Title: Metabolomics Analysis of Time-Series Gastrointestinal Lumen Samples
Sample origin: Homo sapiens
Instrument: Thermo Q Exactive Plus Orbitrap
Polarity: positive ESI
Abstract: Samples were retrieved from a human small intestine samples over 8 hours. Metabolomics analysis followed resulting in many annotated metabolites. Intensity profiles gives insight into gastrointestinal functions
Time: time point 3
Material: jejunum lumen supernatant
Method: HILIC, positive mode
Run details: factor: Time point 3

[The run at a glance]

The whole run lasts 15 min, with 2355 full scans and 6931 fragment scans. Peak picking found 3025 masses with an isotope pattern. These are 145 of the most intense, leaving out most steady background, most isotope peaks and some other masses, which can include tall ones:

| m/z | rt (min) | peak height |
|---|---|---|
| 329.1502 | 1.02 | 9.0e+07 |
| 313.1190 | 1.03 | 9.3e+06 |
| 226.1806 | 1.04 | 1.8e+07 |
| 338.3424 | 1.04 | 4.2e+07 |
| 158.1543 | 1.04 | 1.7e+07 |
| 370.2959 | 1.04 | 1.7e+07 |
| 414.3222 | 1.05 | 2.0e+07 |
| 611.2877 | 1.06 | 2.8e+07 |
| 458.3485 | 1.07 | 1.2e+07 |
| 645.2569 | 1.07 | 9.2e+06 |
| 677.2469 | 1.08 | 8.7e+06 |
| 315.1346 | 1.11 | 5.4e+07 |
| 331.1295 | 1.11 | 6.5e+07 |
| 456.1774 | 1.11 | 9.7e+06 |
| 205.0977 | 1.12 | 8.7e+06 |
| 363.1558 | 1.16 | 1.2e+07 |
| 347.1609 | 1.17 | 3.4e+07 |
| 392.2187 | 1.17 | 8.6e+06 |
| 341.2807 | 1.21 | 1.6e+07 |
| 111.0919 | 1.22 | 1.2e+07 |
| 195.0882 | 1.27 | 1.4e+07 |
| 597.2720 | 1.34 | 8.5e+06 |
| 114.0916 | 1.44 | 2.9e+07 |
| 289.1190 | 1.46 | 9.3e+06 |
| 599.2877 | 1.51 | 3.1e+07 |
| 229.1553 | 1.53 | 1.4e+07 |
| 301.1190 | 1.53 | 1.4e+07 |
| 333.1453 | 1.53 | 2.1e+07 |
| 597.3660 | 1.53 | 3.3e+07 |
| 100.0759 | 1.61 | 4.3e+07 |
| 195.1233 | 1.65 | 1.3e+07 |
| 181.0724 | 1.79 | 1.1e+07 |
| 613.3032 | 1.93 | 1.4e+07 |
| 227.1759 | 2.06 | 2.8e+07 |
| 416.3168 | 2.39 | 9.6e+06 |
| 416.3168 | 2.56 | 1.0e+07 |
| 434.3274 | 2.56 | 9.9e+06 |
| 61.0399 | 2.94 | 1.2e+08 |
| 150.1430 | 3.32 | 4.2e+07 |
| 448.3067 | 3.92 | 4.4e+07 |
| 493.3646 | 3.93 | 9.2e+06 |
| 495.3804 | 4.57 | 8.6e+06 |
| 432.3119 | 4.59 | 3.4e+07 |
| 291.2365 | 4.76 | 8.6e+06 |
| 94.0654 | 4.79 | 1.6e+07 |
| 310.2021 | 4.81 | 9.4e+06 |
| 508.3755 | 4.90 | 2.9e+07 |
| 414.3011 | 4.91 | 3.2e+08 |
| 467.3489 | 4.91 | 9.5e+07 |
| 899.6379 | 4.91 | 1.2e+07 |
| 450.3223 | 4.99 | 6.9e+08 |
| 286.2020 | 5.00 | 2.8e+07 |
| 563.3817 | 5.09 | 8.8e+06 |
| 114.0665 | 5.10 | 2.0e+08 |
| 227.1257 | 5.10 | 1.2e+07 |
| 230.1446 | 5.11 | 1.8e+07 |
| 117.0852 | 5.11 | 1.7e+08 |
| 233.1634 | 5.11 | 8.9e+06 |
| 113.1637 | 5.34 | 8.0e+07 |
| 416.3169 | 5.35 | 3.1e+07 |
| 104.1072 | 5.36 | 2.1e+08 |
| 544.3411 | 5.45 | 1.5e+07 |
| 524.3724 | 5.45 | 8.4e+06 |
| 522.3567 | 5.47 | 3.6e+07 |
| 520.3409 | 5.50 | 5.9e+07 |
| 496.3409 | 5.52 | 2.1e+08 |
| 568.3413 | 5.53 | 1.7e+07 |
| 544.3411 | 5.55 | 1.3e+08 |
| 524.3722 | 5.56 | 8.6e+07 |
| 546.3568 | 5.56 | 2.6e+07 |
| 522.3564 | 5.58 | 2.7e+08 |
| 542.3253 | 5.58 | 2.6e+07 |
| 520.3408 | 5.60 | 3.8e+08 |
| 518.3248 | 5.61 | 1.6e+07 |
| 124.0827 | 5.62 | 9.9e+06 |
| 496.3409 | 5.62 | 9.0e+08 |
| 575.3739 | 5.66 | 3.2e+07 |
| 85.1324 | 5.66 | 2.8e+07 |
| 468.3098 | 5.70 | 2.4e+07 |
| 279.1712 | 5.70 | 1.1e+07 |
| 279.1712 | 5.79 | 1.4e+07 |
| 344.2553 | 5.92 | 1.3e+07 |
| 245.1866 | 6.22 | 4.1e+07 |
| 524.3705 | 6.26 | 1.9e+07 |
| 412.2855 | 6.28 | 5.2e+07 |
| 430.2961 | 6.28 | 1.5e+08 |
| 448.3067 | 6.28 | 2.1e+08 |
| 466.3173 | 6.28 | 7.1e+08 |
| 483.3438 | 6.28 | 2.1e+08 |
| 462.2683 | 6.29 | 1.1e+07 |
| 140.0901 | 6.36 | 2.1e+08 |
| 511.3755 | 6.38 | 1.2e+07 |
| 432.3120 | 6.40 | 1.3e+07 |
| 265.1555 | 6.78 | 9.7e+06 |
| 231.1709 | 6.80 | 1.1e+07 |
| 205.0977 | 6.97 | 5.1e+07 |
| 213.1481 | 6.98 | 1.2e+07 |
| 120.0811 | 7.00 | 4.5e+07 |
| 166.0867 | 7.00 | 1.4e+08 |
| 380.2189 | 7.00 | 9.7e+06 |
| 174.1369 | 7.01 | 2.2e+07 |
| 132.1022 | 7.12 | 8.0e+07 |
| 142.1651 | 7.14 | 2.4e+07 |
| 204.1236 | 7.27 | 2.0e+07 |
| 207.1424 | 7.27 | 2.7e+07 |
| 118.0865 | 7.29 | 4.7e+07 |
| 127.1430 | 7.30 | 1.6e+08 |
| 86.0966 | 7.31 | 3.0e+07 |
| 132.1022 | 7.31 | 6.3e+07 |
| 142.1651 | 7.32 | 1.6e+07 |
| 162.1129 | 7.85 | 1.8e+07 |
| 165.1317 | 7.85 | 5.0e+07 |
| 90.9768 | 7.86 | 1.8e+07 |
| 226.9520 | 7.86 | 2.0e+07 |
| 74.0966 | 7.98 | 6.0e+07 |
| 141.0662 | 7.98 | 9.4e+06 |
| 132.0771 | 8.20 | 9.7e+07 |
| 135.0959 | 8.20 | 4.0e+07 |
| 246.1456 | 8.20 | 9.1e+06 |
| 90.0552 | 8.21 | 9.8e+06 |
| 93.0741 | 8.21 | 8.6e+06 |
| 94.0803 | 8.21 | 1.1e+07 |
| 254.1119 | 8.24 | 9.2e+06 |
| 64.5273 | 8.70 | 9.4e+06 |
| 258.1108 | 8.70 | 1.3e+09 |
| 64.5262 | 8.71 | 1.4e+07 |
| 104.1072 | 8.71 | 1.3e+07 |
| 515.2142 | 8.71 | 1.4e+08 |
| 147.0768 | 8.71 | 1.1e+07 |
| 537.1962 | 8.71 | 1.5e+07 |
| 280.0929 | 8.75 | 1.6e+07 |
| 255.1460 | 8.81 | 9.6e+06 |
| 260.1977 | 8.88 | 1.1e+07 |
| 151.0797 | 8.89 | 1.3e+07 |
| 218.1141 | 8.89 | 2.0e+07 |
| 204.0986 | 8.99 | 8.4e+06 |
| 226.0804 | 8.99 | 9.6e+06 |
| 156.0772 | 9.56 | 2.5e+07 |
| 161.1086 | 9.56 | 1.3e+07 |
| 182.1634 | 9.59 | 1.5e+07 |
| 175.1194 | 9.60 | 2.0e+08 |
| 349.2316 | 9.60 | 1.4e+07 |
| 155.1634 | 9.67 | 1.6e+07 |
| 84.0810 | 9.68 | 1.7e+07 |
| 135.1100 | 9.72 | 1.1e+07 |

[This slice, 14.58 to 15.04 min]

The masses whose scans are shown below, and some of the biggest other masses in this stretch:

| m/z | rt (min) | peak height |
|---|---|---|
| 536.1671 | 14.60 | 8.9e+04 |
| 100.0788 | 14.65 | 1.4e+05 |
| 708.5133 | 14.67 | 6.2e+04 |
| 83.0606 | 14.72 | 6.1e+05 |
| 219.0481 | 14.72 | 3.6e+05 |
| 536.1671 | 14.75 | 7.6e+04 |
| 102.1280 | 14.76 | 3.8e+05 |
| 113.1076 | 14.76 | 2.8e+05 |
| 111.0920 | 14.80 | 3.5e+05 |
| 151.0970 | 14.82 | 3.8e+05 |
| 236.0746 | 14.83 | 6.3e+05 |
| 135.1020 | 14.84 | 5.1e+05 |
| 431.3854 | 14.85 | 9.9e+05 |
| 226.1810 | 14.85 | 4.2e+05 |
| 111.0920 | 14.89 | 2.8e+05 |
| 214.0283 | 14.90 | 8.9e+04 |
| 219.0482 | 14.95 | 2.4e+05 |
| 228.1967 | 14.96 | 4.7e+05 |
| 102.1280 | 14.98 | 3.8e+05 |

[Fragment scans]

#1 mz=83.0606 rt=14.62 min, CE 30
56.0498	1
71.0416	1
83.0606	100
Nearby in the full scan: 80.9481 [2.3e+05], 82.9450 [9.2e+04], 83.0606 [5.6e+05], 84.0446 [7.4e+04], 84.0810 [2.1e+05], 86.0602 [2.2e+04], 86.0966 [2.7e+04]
C4H7N2+; most likely C4H6N2 as [M+H]+. No structure assigned. A better scan would help confirm this.
Ranked candidates for C4H6N2 [M+H]+:
- Fomepizole, Cc1cn[nH]c1, p=23%
- 4-methylimidazole, Cc1cnc[nH]1, p=4%
- N-methylpyrazole, Cn1cccn1, p=4%
- none of these, p=69%
Annotated peaks:
- 83.0606 C4H7N2+ (precursor)
- 56.0498 C3H6N+

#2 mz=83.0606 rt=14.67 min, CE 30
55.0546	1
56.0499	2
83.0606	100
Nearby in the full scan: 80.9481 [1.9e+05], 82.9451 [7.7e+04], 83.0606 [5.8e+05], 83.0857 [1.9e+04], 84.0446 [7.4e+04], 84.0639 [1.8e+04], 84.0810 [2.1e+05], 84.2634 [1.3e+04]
C4H7N2+; most likely C4H6N2 as [M+H]+. No structure assigned.
Ranked candidates for C4H6N2 [M+H]+:
- Fomepizole, Cc1cn[nH]c1, p=35%
- 4-methylimidazole, Cc1cnc[nH]1, p=5%
- N-methylpyrazole, Cn1cccn1, p=4%
- 5-methyl-1H-pyrazole, Cc1ccn[nH]1, p=3%
- 1-Methylimidazole, Cn1ccnc1, p=3%
- none of these, p=50%
Annotated peaks:
- 83.0606 C4H7N2+ (precursor)
- 56.0499 C3H6N+

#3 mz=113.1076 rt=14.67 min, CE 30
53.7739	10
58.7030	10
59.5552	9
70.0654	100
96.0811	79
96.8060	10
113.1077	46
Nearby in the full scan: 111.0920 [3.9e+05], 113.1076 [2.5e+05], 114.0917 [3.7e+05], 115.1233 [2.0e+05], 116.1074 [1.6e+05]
The ion is C6H13N2+.
Ranked candidates for C6H12N2 [M+H]+:
- 2,4,5-trimethyl-2,3-dihydro-1H-imidazole, CC1=C(C)NC(C)N1, p=9%
- 5,6-dimethyl-1,2,3,6-tetrahydropyrazine, CC1=NCCNC1C, p=9%
- 1,2,3,6,7,8-hexahydro-1,4-diazocine, C1=NCCNCCC1, p=7%
- 1-[(2R)-pyrrolidin-2-yl]ethanimine, CC(=N)C1CCCN1, p=3%
- none of these, p=72%
Annotated peaks:
- 113.1077 C6H13N2+ (precursor)
- 96.0811 C6H10N+
- 70.0654 C4H8N+

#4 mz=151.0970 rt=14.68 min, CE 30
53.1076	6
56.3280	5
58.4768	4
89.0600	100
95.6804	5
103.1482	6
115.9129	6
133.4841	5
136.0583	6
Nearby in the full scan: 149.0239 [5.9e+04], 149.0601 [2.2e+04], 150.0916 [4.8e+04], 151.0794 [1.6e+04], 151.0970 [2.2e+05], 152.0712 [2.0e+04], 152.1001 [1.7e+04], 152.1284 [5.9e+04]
C6H15O4+; most likely C6H14O4 as [M+H]+. No structure assigned. A better scan would help confirm this.
Ranked candidates for C6H14O4 [M+H]+:
- Triethylene glycol, OCCOCCOCCO, p=37%
- none of these, p=63%
Annotated peaks:
- 89.0600 C4H9O2+

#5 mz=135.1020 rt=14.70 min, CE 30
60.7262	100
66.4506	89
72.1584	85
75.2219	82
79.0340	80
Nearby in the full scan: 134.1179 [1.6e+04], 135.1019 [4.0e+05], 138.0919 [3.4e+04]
The ion is C6H15O3+. A better scan would help confirm this. Some main peaks are unassigned, so the spectrum may be mixed.

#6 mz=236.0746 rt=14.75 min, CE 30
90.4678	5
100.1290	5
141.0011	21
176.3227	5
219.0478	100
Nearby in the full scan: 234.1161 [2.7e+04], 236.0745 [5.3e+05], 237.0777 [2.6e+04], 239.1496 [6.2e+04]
The ion is C12H14NO2S+.
Annotated peaks:
- 219.0478 C12H11O2S+
- 141.0011 C6H5O2S+

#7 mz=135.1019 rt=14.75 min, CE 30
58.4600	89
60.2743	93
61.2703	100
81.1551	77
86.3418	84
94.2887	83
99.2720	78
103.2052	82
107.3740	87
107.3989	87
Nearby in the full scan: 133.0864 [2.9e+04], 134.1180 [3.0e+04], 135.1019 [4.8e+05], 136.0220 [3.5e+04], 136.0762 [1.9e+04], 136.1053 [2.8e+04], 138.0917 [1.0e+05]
The ion is C6H15O3+. A better scan would help confirm this. Some main peaks are unassigned, so the spectrum may be mixed.

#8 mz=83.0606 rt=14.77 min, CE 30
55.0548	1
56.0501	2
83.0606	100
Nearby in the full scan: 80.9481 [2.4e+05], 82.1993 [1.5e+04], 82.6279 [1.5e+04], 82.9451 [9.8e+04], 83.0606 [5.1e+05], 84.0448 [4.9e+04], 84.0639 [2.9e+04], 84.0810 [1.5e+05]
C4H7N2+; most likely C4H6N2 as [M+H]+. No structure assigned.
Ranked candidates for C4H6N2 [M+H]+:
- Fomepizole, Cc1cn[nH]c1, p=35%
- 4-methylimidazole, Cc1cnc[nH]1, p=5%
- N-methylpyrazole, Cn1cccn1, p=4%
- 5-methyl-1H-pyrazole, Cc1ccn[nH]1, p=3%
- 1-Methylimidazole, Cn1ccnc1, p=3%
- none of these, p=50%
Annotated peaks:
- 83.0606 C4H7N2+ (precursor)
- 56.0501 C3H6N+

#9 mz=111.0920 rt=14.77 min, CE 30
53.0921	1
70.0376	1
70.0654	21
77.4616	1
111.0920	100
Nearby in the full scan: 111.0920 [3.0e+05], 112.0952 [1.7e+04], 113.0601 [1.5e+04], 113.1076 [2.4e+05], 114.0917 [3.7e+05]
The ion is C6H11N2+.
Annotated peaks:
- 111.0920 C6H11N2+ (precursor)
- 70.0654 C4H8N+

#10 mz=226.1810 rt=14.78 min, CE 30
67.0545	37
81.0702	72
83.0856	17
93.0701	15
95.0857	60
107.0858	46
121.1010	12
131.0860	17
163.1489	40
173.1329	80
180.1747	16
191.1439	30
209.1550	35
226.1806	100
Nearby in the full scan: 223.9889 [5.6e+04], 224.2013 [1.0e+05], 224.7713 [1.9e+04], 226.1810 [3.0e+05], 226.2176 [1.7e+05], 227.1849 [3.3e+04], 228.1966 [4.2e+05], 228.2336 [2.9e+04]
The ion is C13H24NO2+.
Annotated peaks:
- 226.1806 C13H24NO2+ (precursor)
- 209.1550 C13H21O2+
- 191.1439 C13H19O+
- 180.1747 C12H22N+
- 173.1329 C13H17+
- 163.1489 C12H19+
- 131.0860 C10H11+
- 121.1010 C9H13+
- 107.0858 C8H11+
- 95.0857 C7H11+
- 93.0701 C7H9+
- 83.0856 C6H11+
- 81.0702 C6H9+
- 67.0545 C5H7+

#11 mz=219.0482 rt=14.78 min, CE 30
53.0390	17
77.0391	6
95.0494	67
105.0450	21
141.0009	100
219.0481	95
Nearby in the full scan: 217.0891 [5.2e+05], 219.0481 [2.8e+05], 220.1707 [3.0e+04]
C12H11O2S+; most likely C12H10O2S as [M+H]+. No structure assigned.
Ranked candidates for C12H10O2S [M+H]+:
- Diphenylsulfone, O=S(=O)(c1ccccc1)c1ccccc1, p=47%
- none of these, p=53%
Annotated peaks:
- 219.0481 C12H11O2S+ (precursor)
- 141.0009 C6H5O2S+
- 95.0494 C6H7O+
- 77.0391 C6H5+
- 53.0390 C4H5+

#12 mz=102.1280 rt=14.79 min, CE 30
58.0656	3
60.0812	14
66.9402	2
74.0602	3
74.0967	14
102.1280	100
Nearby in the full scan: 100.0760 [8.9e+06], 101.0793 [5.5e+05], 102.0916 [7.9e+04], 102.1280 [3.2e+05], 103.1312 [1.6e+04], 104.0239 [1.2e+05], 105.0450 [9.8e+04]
The ion is C6H16N+.
Annotated peaks:
- 102.1280 C6H16N+ (precursor)
- 74.0967 C4H12N+
- 60.0812 C3H10N+
- 58.0656 C3H8N+

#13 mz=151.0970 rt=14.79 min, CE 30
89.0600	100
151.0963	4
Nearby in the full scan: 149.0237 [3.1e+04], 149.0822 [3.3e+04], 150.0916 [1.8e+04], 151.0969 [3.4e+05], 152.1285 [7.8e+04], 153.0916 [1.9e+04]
C6H15O4+; most likely C6H14O4 as [M+H]+. No structure assigned.
Ranked candidates for C6H14O4 [M+H]+:
- Triethylene glycol, OCCOCCOCCO, p=41%
- none of these, p=59%
Annotated peaks:
- 151.0963 C6H15O4+ (precursor)
- 89.0600 C4H9O2+

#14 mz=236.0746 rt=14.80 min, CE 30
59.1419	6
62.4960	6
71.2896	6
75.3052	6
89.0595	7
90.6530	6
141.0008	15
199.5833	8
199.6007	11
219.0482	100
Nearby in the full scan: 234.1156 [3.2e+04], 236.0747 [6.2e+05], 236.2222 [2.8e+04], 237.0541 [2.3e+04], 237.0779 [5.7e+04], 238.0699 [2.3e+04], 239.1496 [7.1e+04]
The ion is C12H14NO2S+.
Annotated peaks:
- 219.0482 C12H11O2S+
- 141.0008 C6H5O2S+

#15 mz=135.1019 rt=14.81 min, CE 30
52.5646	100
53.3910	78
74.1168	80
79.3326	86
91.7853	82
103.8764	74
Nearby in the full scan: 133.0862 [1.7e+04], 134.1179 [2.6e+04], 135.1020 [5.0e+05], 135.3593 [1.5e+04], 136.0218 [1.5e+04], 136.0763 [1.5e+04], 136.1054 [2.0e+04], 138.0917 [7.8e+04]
The ion is C6H15O3+. A better scan would help confirm this. Some main peaks are unassigned, so the spectrum may be mixed.

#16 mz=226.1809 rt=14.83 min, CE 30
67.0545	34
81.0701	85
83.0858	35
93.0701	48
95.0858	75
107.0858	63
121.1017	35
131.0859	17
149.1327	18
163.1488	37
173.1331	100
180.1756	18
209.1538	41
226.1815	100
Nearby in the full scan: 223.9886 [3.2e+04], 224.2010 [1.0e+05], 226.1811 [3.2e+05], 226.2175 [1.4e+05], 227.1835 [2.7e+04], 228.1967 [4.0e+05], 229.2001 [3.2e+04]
The ion is C13H24NO2+.
Annotated peaks:
- 226.1815 C13H24NO2+ (precursor)
- 209.1538 C13H21O2+
- 180.1756 C12H22N+
- 173.1331 C13H17+
- 163.1488 C12H19+
- 149.1327 C11H17+
- 131.0859 C10H11+
- 121.1017 C9H13+
- 107.0858 C8H11+
- 95.0858 C7H11+
- 93.0701 C7H9+
- 83.0858 C6H11+
- 81.0701 C6H9+
- 67.0545 C5H7+

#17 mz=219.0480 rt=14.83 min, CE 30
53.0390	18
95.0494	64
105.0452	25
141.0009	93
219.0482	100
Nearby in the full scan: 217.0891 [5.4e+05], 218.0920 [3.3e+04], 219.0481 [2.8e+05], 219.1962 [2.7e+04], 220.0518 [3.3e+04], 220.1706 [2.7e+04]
C12H11O2S+; most likely C12H10O2S as [M+H]+. No structure assigned. Likely class: Benzene and substituted derivatives.
Ranked candidates for C12H10O2S [M+H]+:
- Diphenylsulfone, O=S(=O)(c1ccccc1)c1ccccc1, p=47%
- none of these, p=53%
Annotated peaks:
- 219.0482 C12H11O2S+ (precursor)
- 141.0009 C6H5O2S+
- 95.0494 C6H7O+
- 53.0390 C4H5+

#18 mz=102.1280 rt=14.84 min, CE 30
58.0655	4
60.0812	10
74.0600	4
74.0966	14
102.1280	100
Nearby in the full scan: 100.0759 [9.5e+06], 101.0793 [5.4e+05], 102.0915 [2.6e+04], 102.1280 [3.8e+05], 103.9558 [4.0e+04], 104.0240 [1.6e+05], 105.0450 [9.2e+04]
The ion is C6H16N+. Likely class: Organonitrogen compounds.
Annotated peaks:
- 102.1280 C6H16N+ (precursor)
- 74.0966 C4H12N+
- 60.0812 C3H10N+
- 58.0655 C3H8N+

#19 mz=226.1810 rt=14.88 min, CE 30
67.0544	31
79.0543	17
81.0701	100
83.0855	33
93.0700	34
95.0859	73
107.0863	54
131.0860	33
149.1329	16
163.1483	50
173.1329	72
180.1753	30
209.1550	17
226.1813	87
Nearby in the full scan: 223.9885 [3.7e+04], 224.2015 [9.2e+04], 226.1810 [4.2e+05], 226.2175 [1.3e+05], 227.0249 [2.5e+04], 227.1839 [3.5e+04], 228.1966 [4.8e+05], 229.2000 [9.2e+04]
The ion is C13H24NO2+.
Annotated peaks:
- 226.1813 C13H24NO2+ (precursor)
- 209.1550 C13H21O2+
- 180.1753 C12H22N+
- 173.1329 C13H17+
- 163.1483 C12H19+
- 149.1329 C11H17+
- 131.0860 C10H11+
- 107.0863 C8H11+
- 95.0859 C7H11+
- 93.0700 C7H9+
- 83.0855 C6H11+
- 81.0701 C6H9+
- 79.0543 C6H7+
- 67.0544 C5H7+

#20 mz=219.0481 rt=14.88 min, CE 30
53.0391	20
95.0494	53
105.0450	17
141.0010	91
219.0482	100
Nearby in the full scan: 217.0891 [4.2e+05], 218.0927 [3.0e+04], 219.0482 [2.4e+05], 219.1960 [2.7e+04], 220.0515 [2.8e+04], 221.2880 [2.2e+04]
C12H11O2S+; most likely C12H10O2S as [M+H]+. No structure assigned. Likely class: Benzene and substituted derivatives.
Ranked candidates for C12H10O2S [M+H]+:
- Diphenylsulfone, O=S(=O)(c1ccccc1)c1ccccc1, p=47%
- none of these, p=53%
Annotated peaks:
- 219.0482 C12H11O2S+ (precursor)
- 141.0010 C6H5O2S+
- 95.0494 C6H7O+
- 53.0391 C4H5+

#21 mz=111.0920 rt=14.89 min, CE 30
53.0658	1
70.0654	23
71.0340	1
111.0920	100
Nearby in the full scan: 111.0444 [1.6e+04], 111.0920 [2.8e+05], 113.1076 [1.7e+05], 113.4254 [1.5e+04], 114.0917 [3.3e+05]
The ion is C6H11N2+.
Annotated peaks:
- 111.0920 C6H11N2+ (precursor)
- 70.0654 C4H8N+

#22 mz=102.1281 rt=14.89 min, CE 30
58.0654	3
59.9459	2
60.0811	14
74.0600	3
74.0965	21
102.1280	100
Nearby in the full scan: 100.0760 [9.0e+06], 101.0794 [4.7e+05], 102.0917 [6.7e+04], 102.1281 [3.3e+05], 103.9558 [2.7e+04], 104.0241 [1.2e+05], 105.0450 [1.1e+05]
The ion is C6H16N+. Likely class: Organonitrogen compounds.
Annotated peaks:
- 102.1280 C6H16N+ (precursor)
- 74.0965 C4H12N+
- 60.0811 C3H10N+
- 58.0654 C3H8N+

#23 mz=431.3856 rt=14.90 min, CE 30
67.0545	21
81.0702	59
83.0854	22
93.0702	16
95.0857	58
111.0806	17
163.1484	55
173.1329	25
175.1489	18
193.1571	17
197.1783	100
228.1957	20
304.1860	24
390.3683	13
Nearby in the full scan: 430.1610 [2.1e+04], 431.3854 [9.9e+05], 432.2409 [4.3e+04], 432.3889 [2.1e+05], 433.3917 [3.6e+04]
Level 4: C24H51N2O4+.
Annotated peaks:
- 228.1957 C13H26NO2+
- 175.1489 C13H19+
- 173.1329 C13H17+
- 163.1484 C12H19+
- 111.0806 C7H11O+
- 95.0857 C7H11+
- 93.0702 C7H9+
- 83.0854 C6H11+
- 81.0702 C6H9+
- 67.0545 C5H7+

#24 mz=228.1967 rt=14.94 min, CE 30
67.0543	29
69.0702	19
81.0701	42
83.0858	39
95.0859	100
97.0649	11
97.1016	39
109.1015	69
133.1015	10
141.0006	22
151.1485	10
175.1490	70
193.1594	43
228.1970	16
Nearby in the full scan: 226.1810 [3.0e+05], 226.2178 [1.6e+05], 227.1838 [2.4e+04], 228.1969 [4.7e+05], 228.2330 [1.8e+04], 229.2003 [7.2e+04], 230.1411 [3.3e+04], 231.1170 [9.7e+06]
The ion is C13H26NO2+.
Annotated peaks:
- 228.1970 C13H26NO2+ (precursor)
- 193.1594 C13H21O+
- 175.1490 C13H19+
- 151.1485 C11H19+
- 133.1015 C10H13+
- 109.1015 C8H13+
- 97.1016 C7H13+
- 97.0649 C6H9O+
- 95.0859 C7H11+
- 83.0858 C6H11+
- 81.0701 C6H9+
- 69.0702 C5H9+
- 67.0543 C5H7+

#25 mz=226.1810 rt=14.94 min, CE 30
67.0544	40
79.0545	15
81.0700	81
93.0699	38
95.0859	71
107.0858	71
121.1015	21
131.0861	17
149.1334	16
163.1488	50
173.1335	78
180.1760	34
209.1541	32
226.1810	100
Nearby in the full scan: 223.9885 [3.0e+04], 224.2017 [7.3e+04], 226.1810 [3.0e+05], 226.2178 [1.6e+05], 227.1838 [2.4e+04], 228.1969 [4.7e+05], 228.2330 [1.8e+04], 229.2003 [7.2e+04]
The ion is C13H24NO2+.
Annotated peaks:
- 226.1810 C13H24NO2+ (precursor)
- 209.1541 C13H21O2+
- 180.1760 C12H22N+
- 173.1335 C13H17+
- 163.1488 C12H19+
- 149.1334 C11H17+
- 131.0861 C10H11+
- 121.1015 C9H13+
- 107.0858 C8H11+
- 95.0859 C7H11+
- 93.0699 C7H9+
- 81.0700 C6H9+
- 79.0545 C6H7+
- 67.0544 C5H7+

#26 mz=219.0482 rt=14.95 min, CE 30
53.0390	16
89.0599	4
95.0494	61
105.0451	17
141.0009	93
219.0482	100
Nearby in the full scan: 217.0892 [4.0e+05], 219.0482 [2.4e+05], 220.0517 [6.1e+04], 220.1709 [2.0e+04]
C12H11O2S+; most likely C12H10O2S as [M+H]+. No structure assigned. Likely class: Benzene and substituted derivatives.
Ranked candidates for C12H10O2S [M+H]+:
- Diphenylsulfone, O=S(=O)(c1ccccc1)c1ccccc1, p=47%
- none of these, p=53%
Annotated peaks:
- 219.0482 C12H11O2S+ (precursor)
- 141.0009 C6H5O2S+
- 95.0494 C6H7O+
- 53.0390 C4H5+

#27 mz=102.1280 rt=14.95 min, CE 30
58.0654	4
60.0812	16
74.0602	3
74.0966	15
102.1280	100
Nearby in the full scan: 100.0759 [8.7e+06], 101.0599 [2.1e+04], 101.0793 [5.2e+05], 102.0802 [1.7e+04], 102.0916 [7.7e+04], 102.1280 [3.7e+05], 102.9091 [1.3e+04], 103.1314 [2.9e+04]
The ion is C6H16N+. Likely class: Organonitrogen compounds.
Annotated peaks:
- 102.1280 C6H16N+ (precursor)
- 74.0966 C4H12N+
- 60.0812 C3H10N+
- 58.0654 C3H8N+

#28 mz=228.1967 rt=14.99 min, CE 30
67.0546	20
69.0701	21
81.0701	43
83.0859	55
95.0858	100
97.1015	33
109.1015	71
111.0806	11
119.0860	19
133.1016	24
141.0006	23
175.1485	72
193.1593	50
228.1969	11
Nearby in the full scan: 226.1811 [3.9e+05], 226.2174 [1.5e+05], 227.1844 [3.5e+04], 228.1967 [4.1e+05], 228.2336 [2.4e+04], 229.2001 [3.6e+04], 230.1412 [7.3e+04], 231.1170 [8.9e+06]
The ion is C13H26NO2+. Likely class: Fatty Acyls.
Annotated peaks:
- 228.1969 C13H26NO2+ (precursor)
- 193.1593 C13H21O+
- 175.1485 C13H19+
- 133.1016 C10H13+
- 119.0860 C9H11+
- 111.0806 C7H11O+
- 109.1015 C8H13+
- 97.1015 C7H13+
- 95.0858 C7H11+
- 83.0859 C6H11+
- 81.0701 C6H9+
- 69.0701 C5H9+
- 67.0546 C5H7+

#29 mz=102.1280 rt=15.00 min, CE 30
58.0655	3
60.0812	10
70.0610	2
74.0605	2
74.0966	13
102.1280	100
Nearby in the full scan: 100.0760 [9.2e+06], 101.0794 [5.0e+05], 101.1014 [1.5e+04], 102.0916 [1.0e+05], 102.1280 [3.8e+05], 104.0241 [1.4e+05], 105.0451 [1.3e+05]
The ion is C6H16N+. Likely class: Organonitrogen compounds.
Annotated peaks:
- 102.1280 C6H16N+ (precursor)
- 74.0966 C4H12N+
- 60.0812 C3H10N+
- 58.0655 C3H8N+

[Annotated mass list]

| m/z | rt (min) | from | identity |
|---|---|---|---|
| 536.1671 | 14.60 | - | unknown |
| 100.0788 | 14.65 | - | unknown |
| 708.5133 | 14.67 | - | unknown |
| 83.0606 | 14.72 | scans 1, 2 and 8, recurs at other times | probably C4H6N2 [M+H]+ (perhaps background, or a peak's tail) |
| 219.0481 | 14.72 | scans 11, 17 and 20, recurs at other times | probably C12H10O2S [M+H]+ (perhaps background, or a peak's tail) |
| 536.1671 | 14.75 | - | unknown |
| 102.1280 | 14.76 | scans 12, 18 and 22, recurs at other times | C6H16N+ (perhaps background, or a peak's tail) |
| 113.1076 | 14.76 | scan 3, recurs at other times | C6H13N2+ (perhaps background, or a peak's tail) |
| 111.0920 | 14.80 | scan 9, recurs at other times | C6H11N2+ (perhaps background, or a peak's tail) |
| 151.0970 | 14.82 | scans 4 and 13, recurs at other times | probably C6H14O4 [M+H]+ (perhaps background, or a peak's tail) |
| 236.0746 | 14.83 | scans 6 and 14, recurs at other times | C12H14NO2S+ (perhaps background, or a peak's tail) |
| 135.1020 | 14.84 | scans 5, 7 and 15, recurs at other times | probably C6H15O3+ (the spectrum may be mixed) (perhaps background, or a peak's tail) |
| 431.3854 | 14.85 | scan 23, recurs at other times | C24H51N2O4+ (perhaps background, or a peak's tail) |
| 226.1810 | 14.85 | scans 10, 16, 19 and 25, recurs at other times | C13H24NO2+ (perhaps background, or a peak's tail) |
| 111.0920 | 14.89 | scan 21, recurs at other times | C6H11N2+ (perhaps background, or a peak's tail) |
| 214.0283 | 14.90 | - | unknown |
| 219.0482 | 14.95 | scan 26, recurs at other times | probably C12H10O2S [M+H]+ (perhaps background, or a peak's tail) |
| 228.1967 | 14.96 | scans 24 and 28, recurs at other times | C13H26NO2+ (perhaps background, or a peak's tail) |
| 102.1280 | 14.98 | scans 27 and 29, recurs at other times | C6H16N+ (perhaps background, or a peak's tail) |